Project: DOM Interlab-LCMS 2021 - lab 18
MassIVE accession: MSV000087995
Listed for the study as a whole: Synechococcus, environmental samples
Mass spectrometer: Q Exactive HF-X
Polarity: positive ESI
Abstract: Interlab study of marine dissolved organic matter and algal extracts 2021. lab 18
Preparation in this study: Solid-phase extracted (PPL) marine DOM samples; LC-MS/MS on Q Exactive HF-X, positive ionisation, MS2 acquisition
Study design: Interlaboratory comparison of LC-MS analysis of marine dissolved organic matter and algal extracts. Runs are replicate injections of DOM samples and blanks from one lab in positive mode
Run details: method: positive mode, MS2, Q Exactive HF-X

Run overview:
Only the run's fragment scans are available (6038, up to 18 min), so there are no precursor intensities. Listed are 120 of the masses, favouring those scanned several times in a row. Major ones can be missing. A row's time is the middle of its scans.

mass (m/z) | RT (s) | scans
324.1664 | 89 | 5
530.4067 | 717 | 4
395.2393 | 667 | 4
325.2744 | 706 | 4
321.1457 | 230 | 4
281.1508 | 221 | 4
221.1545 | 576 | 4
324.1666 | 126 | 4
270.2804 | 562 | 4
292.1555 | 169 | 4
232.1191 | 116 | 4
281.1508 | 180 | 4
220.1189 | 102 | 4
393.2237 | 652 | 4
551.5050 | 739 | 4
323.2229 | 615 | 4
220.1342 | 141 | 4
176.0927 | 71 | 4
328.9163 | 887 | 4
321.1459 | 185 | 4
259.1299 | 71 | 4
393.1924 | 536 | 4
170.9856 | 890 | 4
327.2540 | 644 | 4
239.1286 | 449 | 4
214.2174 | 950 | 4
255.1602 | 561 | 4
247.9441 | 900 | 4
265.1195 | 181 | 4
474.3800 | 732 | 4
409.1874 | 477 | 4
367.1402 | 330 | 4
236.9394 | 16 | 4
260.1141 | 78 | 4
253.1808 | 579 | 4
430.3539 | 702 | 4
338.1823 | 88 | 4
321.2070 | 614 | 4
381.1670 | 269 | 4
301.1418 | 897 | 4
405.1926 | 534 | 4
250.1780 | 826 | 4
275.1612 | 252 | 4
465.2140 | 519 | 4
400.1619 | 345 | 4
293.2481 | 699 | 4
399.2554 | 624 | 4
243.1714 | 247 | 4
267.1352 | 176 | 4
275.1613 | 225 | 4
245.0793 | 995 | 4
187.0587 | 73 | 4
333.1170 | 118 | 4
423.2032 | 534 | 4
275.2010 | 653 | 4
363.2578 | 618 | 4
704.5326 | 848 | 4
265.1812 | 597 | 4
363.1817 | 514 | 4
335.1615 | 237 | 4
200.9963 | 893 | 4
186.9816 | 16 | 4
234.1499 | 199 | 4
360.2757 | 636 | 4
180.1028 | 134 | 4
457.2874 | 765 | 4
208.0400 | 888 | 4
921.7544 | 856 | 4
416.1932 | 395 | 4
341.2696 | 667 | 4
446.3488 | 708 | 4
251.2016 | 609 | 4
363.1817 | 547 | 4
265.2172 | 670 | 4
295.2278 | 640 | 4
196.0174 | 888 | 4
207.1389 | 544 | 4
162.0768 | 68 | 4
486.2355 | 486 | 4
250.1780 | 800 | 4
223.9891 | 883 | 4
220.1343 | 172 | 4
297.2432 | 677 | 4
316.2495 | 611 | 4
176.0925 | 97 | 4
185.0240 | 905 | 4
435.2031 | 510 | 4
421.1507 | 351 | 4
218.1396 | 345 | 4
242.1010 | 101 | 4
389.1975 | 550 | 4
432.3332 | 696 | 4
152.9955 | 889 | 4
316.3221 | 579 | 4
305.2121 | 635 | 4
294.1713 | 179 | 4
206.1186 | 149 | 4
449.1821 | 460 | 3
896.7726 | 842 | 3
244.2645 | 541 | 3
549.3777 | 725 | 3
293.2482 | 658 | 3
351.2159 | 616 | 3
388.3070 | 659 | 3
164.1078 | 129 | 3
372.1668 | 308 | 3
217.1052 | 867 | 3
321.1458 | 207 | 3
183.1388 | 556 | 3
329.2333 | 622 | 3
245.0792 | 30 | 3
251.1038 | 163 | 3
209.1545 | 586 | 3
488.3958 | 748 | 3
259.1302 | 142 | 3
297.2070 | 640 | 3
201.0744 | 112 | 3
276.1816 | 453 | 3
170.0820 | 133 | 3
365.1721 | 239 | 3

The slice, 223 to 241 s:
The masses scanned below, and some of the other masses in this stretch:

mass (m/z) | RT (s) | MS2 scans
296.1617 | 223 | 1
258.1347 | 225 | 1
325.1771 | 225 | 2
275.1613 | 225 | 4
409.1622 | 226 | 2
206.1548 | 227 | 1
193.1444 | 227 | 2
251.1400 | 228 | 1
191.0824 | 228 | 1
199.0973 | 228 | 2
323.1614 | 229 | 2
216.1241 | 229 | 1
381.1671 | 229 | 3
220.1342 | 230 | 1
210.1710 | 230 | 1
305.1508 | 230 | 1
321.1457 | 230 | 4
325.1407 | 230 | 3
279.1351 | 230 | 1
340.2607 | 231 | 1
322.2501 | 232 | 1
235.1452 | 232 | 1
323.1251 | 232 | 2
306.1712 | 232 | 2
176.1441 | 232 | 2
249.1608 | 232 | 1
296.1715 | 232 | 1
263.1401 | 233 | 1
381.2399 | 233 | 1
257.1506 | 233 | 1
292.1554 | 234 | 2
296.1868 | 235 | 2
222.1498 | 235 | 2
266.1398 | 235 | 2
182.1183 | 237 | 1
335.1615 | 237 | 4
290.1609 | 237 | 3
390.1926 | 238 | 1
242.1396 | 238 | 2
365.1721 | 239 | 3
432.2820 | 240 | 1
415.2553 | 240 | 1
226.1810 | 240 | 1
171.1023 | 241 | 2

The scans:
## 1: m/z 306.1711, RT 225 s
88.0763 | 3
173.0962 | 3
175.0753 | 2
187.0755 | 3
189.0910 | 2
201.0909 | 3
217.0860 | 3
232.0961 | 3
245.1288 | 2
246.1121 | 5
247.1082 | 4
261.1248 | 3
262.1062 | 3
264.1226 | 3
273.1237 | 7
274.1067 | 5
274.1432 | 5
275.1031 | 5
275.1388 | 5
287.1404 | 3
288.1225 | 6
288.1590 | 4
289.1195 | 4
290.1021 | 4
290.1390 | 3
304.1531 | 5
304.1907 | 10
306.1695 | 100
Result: Neutral losses: H2O to 288.1590, C3H6 to 264.1226. Small ions: 88.0763 C4H10NO+.

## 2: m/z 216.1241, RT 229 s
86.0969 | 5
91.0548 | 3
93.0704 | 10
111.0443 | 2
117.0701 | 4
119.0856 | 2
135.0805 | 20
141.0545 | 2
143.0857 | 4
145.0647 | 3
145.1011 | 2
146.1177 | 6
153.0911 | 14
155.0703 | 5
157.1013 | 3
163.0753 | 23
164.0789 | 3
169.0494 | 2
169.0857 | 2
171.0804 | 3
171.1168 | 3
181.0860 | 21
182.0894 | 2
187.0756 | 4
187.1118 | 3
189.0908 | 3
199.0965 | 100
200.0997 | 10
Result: The ion is C10H18NO4+.
Annotated peaks:
  93.0704 C7H9+
  117.0701 C9H9+
  135.0805 C9H11O+
  153.0911 C9H13O2+ (loss of CH5NO2)
  155.0703 C8H11O3+ (loss of C2H7NO)
  163.0753 C10H11O2+ (loss of 2 H2O + NH3)
  181.0860 C10H13O3+ (loss of H2O + NH3)
  199.0965 C10H15O4+ (loss of NH3)

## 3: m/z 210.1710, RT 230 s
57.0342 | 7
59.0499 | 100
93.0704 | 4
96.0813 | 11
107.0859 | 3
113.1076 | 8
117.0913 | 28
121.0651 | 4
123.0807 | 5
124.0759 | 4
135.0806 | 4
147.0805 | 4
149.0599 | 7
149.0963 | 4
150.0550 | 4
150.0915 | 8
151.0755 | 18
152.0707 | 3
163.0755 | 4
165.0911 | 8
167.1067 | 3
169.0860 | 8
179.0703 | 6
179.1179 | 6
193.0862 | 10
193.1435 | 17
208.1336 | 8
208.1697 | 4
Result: C9H24NO4+; most likely C9H20O4 as [M+NH4]+. No structure assigned. Likely class: Organooxygen compounds.
Annotated peaks:
  57.0342 C3H5O+
  59.0499 C3H7O+
  117.0913 C6H13O2+
  193.1435 C9H21O4+ (loss of NH3)

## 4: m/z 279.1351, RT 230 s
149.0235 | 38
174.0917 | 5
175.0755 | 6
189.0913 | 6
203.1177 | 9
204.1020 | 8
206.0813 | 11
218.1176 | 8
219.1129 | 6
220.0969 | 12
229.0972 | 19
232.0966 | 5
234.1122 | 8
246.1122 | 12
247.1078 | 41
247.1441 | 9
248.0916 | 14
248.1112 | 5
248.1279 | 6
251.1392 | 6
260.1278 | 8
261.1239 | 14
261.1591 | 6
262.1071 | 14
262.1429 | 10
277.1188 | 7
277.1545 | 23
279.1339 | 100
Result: C14H19N2O4+; most likely C14H18N2O4 as [M+H]+. No structure assigned.
Annotated peaks:
  149.0235 C8H5O3+
  174.0917 C11H12NO+
  175.0755 C11H11O2+
  189.0913 C12H13O2+ (loss of C2H6N2O2)
  203.1177 C12H15N2O+ (loss of C2H4O3)
  204.1020 C12H14NO2+ (loss of C2H5NO2)
  206.0813 C11H12NO3+ (loss of C3H7NO)
  218.1176 C13H16NO2+ (loss of CH3NO2)
  219.1129 C12H15N2O2+ (loss of C2H4O2)
  220.0969 C12H14NO3+ (loss of C2H5NO)
  229.0972 C13H13N2O2+
  232.0966 C13H14NO3+ (loss of CH5NO)
  234.1122 C13H16NO3+ (loss of CH3NO)
  247.1078 C13H15N2O3+ (loss of CH4O)
  248.0916 C13H14NO4+ (loss of CH5N)
  251.1392 C13H19N2O3+ (loss of CO)
  261.1239 C14H17N2O3+ (loss of H2O)
  262.1071 C14H16NO4+ (loss of NH3)
  279.1339 precursor

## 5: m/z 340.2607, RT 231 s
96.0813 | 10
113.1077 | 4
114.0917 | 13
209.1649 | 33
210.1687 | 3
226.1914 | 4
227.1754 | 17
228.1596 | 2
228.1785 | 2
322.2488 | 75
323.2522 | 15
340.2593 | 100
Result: [M+H]+ of C18H33N3O3, probably O=C1CCCCCNC(=O)CCCCCNC(=O)CCCCCN1. Likely class: Lactams.
Candidates for C18H33N3O3 [M+H]+, with the chance of each:
  O=C1CCCCCNC(=O)CCCCCNC(=O)CCCCCN1 (0.75)
  something else (0.25)
Annotated peaks:
  96.0813 C6H10N+
  113.1077 C6H13N2+
  114.0917 C6H12NO+
  209.1649 C12H21N2O+
  226.1914 C12H24N3O+
  227.1754 C12H23N2O2+
  322.2488 C18H32N3O2+ (loss of H2O)
  340.2593 precursor

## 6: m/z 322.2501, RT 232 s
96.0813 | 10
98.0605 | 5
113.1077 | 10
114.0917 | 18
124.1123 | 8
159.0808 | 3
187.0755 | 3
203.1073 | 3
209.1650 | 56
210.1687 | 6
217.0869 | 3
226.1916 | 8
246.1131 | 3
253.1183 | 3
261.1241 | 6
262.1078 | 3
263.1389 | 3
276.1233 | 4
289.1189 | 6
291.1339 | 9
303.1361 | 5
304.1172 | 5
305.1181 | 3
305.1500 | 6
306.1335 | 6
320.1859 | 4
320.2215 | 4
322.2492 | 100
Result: Comes out with scan 5, and together they fit one molecule, C18H33N3O3, as [M+H]+ there and [M+H-H2O]+ here. The ion is then C18H32N3O2+.
Annotated peaks:
  96.0813 C6H10N+
  98.0605 C5H8NO+
  113.1077 C6H13N2+
  114.0917 C6H12NO+
  124.1123 C8H14N+
  159.0808 C11H11O+
  209.1650 C12H21N2O+
  226.1916 C12H24N3O+ (loss of C6H8O)
  322.2492 precursor

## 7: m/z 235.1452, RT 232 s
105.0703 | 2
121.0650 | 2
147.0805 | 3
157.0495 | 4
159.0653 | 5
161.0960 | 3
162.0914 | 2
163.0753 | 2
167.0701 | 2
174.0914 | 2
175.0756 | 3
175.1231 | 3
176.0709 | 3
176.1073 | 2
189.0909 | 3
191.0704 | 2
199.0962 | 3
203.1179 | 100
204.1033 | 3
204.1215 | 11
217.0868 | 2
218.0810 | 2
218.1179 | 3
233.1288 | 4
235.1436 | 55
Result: Tentative composition C13H19N2O2+.
Annotated peaks:
  203.1179 C12H15N2O+ (loss of CH4O)
  235.1436 precursor

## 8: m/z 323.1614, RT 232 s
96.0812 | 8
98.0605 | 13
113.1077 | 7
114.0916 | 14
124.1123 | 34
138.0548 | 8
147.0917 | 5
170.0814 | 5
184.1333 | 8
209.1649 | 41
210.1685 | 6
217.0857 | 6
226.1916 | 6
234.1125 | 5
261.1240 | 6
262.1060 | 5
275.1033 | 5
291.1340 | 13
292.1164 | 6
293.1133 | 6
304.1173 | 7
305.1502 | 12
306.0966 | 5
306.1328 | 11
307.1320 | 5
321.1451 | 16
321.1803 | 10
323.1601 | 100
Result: Tentative composition C16H23N2O5+.
Annotated peaks:
  96.0812 C6H10N+
  98.0605 C5H8NO+
  113.1077 C6H13N2+
  114.0916 C6H12NO+
  124.1123 C8H14N+
  138.0548 C7H8NO2+
  147.0917 C9H11N2+
  170.0814 C8H12NO3+
  184.1333 C10H18NO2+
  209.1649 C12H21N2O+
  217.0857 C13H13O3+
  234.1125 C13H16NO3+ (loss of C3H7NO2)
  261.1240 C14H17N2O3+ (loss of C2H6O2)
  275.1033 C14H15N2O4+
  291.1340 C15H19N2O4+ (loss of CH4O)
  293.1133 C14H17N2O5+ (loss of C2H6)
  305.1502 C16H21N2O4+ (loss of H2O)
  306.1328 C16H20NO5+ (loss of NH3)
  323.1601 precursor

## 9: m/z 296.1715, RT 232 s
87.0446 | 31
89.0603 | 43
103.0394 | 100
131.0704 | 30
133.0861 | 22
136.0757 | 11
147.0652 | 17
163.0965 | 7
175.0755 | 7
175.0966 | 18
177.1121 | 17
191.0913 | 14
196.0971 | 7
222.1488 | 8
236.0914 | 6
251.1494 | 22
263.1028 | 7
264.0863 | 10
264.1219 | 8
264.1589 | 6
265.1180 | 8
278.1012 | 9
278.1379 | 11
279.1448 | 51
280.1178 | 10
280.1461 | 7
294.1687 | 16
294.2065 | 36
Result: Tentatively 1,4,7,10,13,16-hexaoxacyclooctadecan-2-one, O=C1COCCOCCOCCOCCOCCO1 (C12H22O7, [M+NH4]+).
Candidates for C12H22O7 [M+NH4]+, with the chance of each:
  1,4,7,10,13,16-hexaoxacyclooctadecan-2-one, O=C1COCCOCCOCCOCCOCCO1 (0.62)
  something else (0.38)
Annotated peaks:
  87.0446 C4H7O2+
  89.0603 C4H9O2+
  103.0394 C4H7O3+
  131.0704 C6H11O3+
  133.0861 C6H13O3+
  147.0652 C6H11O4+
  163.0965 C7H15O4+
  175.0966 C8H15O4+
  177.1121 C8H17O4+
  191.0913 C8H15O5+
  196.0971 C10H14NO3+
  251.1494 C11H23O6+ (loss of CH3NO)
  279.1448 C12H23O7+ (loss of NH3)

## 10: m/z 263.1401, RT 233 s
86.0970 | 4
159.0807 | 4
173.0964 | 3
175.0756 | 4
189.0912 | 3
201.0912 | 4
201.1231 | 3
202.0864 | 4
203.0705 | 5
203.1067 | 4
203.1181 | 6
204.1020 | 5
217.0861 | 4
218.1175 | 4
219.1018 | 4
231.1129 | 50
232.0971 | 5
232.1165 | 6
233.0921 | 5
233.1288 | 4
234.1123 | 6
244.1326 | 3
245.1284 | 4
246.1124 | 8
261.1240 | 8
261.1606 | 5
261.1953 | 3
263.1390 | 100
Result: The ion is C14H19N2O3+.
Annotated peaks:
  86.0970 C5H12N+
  159.0807 C11H11O+
  173.0964 C12H13O+ (loss of C2H6N2O2)
  175.0756 C11H11O2+ (loss of C3H8N2O)
  189.0912 C12H13O2+ (loss of C2H6N2O)
  201.0912 C13H13O2+ (loss of CH6N2O)
  202.0864 C12H12NO2+ (loss of C2H7NO)
  203.0705 C12H11O3+ (loss of C2H8N2)
  203.1067 C13H15O2+ (loss of CH4N2O)
  203.1181 C12H15N2O+ (loss of C2H4O2)
  204.1020 C12H14NO2+ (loss of C2H5NO)
  217.0861 C13H13O3+ (loss of CH6N2)
  218.1175 C13H16NO2+ (loss of CH3NO)
  219.1018 C13H15O3+ (loss of CH4N2)
  231.1129 C13H15N2O2+ (loss of CH4O)
  232.0971 C13H14NO3+ (loss of CH5N)
  233.0921 C12H13N2O3+ (loss of C2H6)
  233.1288 C13H17N2O2+ (loss of CH2O)
  234.1123 C13H16NO3+ (loss of CH3N)
  245.1284 C14H17N2O2+ (loss of H2O)
  246.1124 C14H16NO3+ (loss of NH3)
  263.1390 precursor

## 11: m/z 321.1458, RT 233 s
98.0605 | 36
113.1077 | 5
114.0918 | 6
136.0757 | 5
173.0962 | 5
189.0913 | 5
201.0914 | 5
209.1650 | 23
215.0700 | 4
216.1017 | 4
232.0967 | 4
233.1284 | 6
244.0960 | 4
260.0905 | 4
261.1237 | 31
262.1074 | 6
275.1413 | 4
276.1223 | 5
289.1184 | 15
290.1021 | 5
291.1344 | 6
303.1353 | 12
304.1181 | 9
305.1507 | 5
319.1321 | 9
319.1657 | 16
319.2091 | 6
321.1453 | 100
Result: The ion is C16H21N2O5+.
Annotated peaks:
  98.0605 C5H8NO+
  113.1077 C6H13N2+
  114.0918 C6H12NO+
  136.0757 C8H10NO+
  173.0962 C12H13O+
  189.0913 C12H13O2+
  201.0914 C13H13O2+
  215.0700 C13H11O3+
  216.1017 C13H14NO2+
  232.0967 C13H14NO3+ (loss of C3H7NO2)
  233.1284 C13H17N2O2+ (loss of C3H4O3)
  244.0960 C14H14NO3+ (loss of C2H7NO2)
  261.1237 C14H17N2O3+ (loss of C2H4O2)
  262.1074 C14H16NO4+ (loss of C2H5NO)
  275.1413 C15H19N2O3+ (loss of CH2O2)
  276.1223 C15H18NO4+ (loss of CH3NO)
  289.1184 C15H17N2O4+ (loss of CH4O)
  290.1021 C15H16NO5+ (loss of CH5N)
  291.1344 C15H19N2O4+ (loss of CH2O)
  303.1353 C16H19N2O4+ (loss of H2O)
  304.1181 C16H18NO5+ (loss of NH3)
  321.1453 precursor

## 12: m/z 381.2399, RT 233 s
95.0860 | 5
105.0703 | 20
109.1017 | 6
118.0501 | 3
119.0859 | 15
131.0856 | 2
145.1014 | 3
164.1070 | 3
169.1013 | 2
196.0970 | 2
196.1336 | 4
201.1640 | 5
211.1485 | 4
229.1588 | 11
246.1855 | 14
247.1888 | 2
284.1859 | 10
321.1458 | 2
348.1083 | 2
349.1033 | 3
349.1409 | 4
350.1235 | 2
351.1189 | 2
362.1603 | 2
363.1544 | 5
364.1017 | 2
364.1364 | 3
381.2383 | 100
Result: Small ions: 169.1013 C13H13+, 145.1014 C11H13+, 131.0856 C10H11+, 119.0859 C9H11+, 118.0501 C4H8NO3+, 109.1017 C8H13+, 105.0703 C8H9+, 95.0860 C7H11+. Ranked ion formulas (unconfirmed): C20H33N2O5+ 0.28.

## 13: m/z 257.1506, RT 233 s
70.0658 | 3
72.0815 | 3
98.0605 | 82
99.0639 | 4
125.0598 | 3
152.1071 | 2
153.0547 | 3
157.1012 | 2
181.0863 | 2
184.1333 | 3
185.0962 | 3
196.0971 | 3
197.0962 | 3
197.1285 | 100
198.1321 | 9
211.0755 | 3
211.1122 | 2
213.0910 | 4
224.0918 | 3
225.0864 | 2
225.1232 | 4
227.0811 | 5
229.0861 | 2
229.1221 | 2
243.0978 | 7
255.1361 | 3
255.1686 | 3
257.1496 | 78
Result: The ion is C12H21N2O4+. Likely class: Carboxylic acids and derivatives.
Annotated peaks:
  98.0605 C5H8NO+
  197.1285 C10H17N2O2+ (loss of C2H4O2)
  257.1496 precursor

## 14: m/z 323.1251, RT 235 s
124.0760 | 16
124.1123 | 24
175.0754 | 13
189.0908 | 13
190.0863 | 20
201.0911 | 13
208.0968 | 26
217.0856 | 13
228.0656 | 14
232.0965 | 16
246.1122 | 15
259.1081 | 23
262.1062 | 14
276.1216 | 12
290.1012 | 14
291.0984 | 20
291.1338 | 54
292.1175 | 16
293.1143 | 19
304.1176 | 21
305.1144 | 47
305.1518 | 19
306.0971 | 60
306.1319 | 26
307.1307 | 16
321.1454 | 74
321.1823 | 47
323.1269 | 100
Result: Neutral losses: NH3 to 306.0971, H2O to 305.1144, CH4O to 291.0984, CH2O2 + H2O to 259.1081. Small ions: 124.1123 C8H14N+.

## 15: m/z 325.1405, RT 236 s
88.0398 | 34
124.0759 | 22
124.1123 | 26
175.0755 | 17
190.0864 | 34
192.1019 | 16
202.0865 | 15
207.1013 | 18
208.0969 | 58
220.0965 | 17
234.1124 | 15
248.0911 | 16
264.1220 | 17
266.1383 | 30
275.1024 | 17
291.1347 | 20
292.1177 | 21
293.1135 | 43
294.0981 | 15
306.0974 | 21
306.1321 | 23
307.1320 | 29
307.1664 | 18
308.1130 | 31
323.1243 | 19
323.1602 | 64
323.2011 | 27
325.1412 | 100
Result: Tentative composition C15H21N2O6+. A better scan would help confirm this.
Candidates for C15H17NO6 [M+NH4]+, with the chance of each:
  COC(=O)C1C(=O)C(C(=O)c2cc(C)no2)C(=O)CC1(C)C (0.11)
  CCC1(O)C(=O)OCc2c1cc1n(c2=O)CCC12OCCO2 (0.06)
  COC(=O)C1=C(O)C(C(=O)c2cc(C)no2)C(=O)CC1(C)C (0.04)
  something else (0.79)
Annotated peaks:
  88.0398 C3H6NO2+
  124.0759 C7H10NO+
  124.1123 C8H14N+
  175.0755 C11H11O2+
  190.0864 C11H12NO2+
  192.1019 C11H14NO2+
  202.0865 C12H12NO2+
  207.1013 C12H15O3+
  208.0969 C11H14NO3+
  220.0965 C12H14NO3+
  234.1124 C13H16NO3+ (loss of C2H5NO3)
  248.0911 C13H14NO4+ (loss of C2H7NO2)
  264.1220 C14H18NO4+ (loss of CH3NO2)
  266.1383 C14H20NO4+ (loss of CHNO2)
  275.1024 C14H15N2O4+
  293.1135 C14H17N2O5+ (loss of CH4O)
  294.0981 C14H16NO6+ (loss of CH5N)
  308.1130 C15H18NO6+ (loss of NH3)
  325.1412 precursor

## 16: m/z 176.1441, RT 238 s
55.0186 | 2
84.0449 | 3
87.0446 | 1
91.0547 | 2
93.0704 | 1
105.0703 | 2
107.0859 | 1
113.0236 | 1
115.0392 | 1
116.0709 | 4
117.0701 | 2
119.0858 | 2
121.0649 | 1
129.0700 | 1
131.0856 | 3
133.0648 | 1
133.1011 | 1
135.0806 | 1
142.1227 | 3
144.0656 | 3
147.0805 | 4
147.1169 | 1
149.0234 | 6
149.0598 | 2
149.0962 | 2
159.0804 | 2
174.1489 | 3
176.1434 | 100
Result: Neutral losses: C2H7N to 131.0856, C3H9N to 117.0701. Small ions: 147.1169 C11H15+, 133.1011 C10H13+, 131.0856 C10H11+, 119.0858 C9H11+, 117.0701 C9H9+, 107.0859 C8H11+, 105.0703 C8H9+, 93.0704 C7H9+, 91.0547 C7H7+.

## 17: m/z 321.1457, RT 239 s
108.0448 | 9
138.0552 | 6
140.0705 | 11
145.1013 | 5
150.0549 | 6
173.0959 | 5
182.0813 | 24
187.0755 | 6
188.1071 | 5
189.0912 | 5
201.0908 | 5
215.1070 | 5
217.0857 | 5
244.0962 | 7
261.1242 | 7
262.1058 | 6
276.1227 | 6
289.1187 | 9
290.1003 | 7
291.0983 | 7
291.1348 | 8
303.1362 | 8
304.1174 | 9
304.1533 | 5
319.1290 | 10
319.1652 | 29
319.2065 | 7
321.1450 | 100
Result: The ion is C16H21N2O5+.
Annotated peaks:
  108.0448 C6H6NO+
  138.0552 C7H8NO2+
  140.0705 C7H10NO2+
  145.1013 C11H13+
  150.0549 C8H8NO2+
  173.0959 C12H13O+
  182.0813 C9H12NO3+
  187.0755 C12H11O2+
  188.1071 C12H14NO+
  189.0912 C12H13O2+
  201.0908 C13H13O2+
  215.1070 C14H15O2+
  217.0857 C13H13O3+
  244.0962 C14H14NO3+ (loss of C2H7NO2)
  261.1242 C14H17N2O3+ (loss of C2H4O2)
  276.1227 C15H18NO4+ (loss of CH3NO)
  289.1187 C15H17N2O4+ (loss of CH4O)
  291.0983 C14H15N2O5+ (loss of C2H6)
  291.1348 C15H19N2O4+ (loss of CH2O)
  303.1362 C16H19N2O4+ (loss of H2O)
  304.1174 C16H18NO5+ (loss of NH3)
  321.1450 precursor

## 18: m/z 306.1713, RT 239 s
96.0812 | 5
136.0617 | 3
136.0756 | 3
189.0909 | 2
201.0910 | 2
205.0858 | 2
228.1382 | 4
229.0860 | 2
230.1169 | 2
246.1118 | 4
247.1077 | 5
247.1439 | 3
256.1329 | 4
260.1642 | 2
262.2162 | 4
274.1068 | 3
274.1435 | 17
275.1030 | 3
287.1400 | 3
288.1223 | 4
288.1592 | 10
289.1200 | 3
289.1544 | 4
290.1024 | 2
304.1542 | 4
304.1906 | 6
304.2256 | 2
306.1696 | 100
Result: The ion is C17H24NO4+.
Candidates for C17H23NO4 [M+H]+, with the chance of each:
  COC1CC=C2CCN3CCCC4(O)COC(=O)C=C4C23C1 (0.13)
  COC1CC=C2CCN3CCCC4(CO)OC(=O)C=C4C23C1 (0.04)
  something else (0.83)
Annotated peaks:
  96.0812 C6H10N+
  136.0617 C4H10NO4+
  136.0756 C8H10NO+
  189.0909 C12H13O2+
  201.0910 C13H13O2+
  205.0858 C12H13O3+
  228.1382 C15H18NO+ (loss of C2H6O3)
  229.0860 C14H13O3+
  230.1169 C14H16NO2+ (loss of C3H8O2)
  246.1118 C14H16NO3+ (loss of C3H8O)
  256.1329 C16H18NO2+
  260.1642 C16H22NO2+ (loss of CH2O2)
  274.1435 C16H20NO3+ (loss of CH4O)
  288.1592 C17H22NO3+ (loss of H2O)
  306.1696 precursor

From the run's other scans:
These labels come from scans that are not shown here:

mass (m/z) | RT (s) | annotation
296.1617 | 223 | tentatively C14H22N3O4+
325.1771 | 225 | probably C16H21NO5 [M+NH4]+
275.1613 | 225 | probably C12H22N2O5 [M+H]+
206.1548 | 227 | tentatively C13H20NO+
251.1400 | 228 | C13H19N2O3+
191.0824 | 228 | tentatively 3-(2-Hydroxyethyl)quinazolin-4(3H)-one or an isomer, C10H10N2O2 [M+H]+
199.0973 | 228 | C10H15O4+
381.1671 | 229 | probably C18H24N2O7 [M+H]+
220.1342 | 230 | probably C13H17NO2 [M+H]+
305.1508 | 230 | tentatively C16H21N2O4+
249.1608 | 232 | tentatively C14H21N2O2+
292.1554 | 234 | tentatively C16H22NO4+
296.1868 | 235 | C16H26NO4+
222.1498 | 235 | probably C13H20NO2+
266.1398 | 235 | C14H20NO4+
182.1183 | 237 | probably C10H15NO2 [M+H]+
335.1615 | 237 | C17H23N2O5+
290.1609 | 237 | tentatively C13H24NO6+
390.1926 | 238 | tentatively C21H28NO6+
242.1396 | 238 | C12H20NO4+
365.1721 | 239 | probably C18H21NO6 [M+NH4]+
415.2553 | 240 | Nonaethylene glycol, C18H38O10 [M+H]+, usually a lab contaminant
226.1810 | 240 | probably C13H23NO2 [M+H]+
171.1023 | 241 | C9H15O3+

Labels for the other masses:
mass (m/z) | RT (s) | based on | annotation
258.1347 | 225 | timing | probably [M+H-NH3]+ of the molecule that gives 275.1613 (C12H22N2O5)
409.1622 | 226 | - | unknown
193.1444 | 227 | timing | probably [M+H]+ of the molecule that gives 210.1710 (C9H20O4)
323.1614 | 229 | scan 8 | tentatively C16H23N2O5+
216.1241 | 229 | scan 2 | C10H18NO4+
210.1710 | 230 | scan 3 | probably C9H20O4 [M+NH4]+
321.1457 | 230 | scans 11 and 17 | C16H21N2O5+
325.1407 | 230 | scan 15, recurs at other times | tentatively C15H21N2O6+ (perhaps background, or a peak's tail)
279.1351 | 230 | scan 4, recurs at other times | probably C14H18N2O4 [M+H]+ (perhaps background, or a peak's tail)
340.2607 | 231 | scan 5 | likely O=C1CCCCCNC(=O)CCCCCNC(=O)CCCCCN1, C18H33N3O3 [M+H]+, usually a lab contaminant
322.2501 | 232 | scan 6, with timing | probably [M+H-H2O]+ of the molecule that gives 340.2607 (likely O=C1CCCCCNC(=O)CCCCCNC(=O)CCCCCN1), usually a lab contaminant
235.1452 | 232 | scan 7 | tentatively C13H19N2O2+
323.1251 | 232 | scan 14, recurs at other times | unknown (perhaps background, or a peak's tail)
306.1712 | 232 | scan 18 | C17H24NO4+
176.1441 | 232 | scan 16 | unknown
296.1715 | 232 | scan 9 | tentatively 1,4,7,10,13,16-hexaoxacyclooctadecan-2-one, C12H22O7 [M+NH4]+, usually a lab contaminant
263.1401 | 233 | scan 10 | C14H19N2O3+
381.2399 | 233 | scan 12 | unknown
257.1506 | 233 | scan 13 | C12H21N2O4+
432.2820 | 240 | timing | probably [M+NH4]+ of the molecule that gives 415.2553 (Nonaethylene glycol), usually a lab contaminant

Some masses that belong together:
- At 225 s, 2 masses probably come from one molecule, C12H22N2O5: 275.1613 [M+H]+ and 258.1347 [M+H-NH3]+.
- At 230 s, 2 masses probably come from one molecule, C9H20O4: 210.1710 [M+NH4]+ and 193.1444 [M+H]+.
- At 231 s, 2 masses probably come from one molecule, likely O=C1CCCCCNC(=O)CCCCCNC(=O)CCCCCN1 (C18H33N3O3), usually a lab contaminant: 340.2607 [M+H]+ and 322.2501 [M+H-H2O]+.
- At 240 s, 2 masses probably come from one molecule, Nonaethylene glycol (C18H38O10), usually a lab contaminant: 415.2553 [M+H]+ and 432.2820 [M+NH4]+.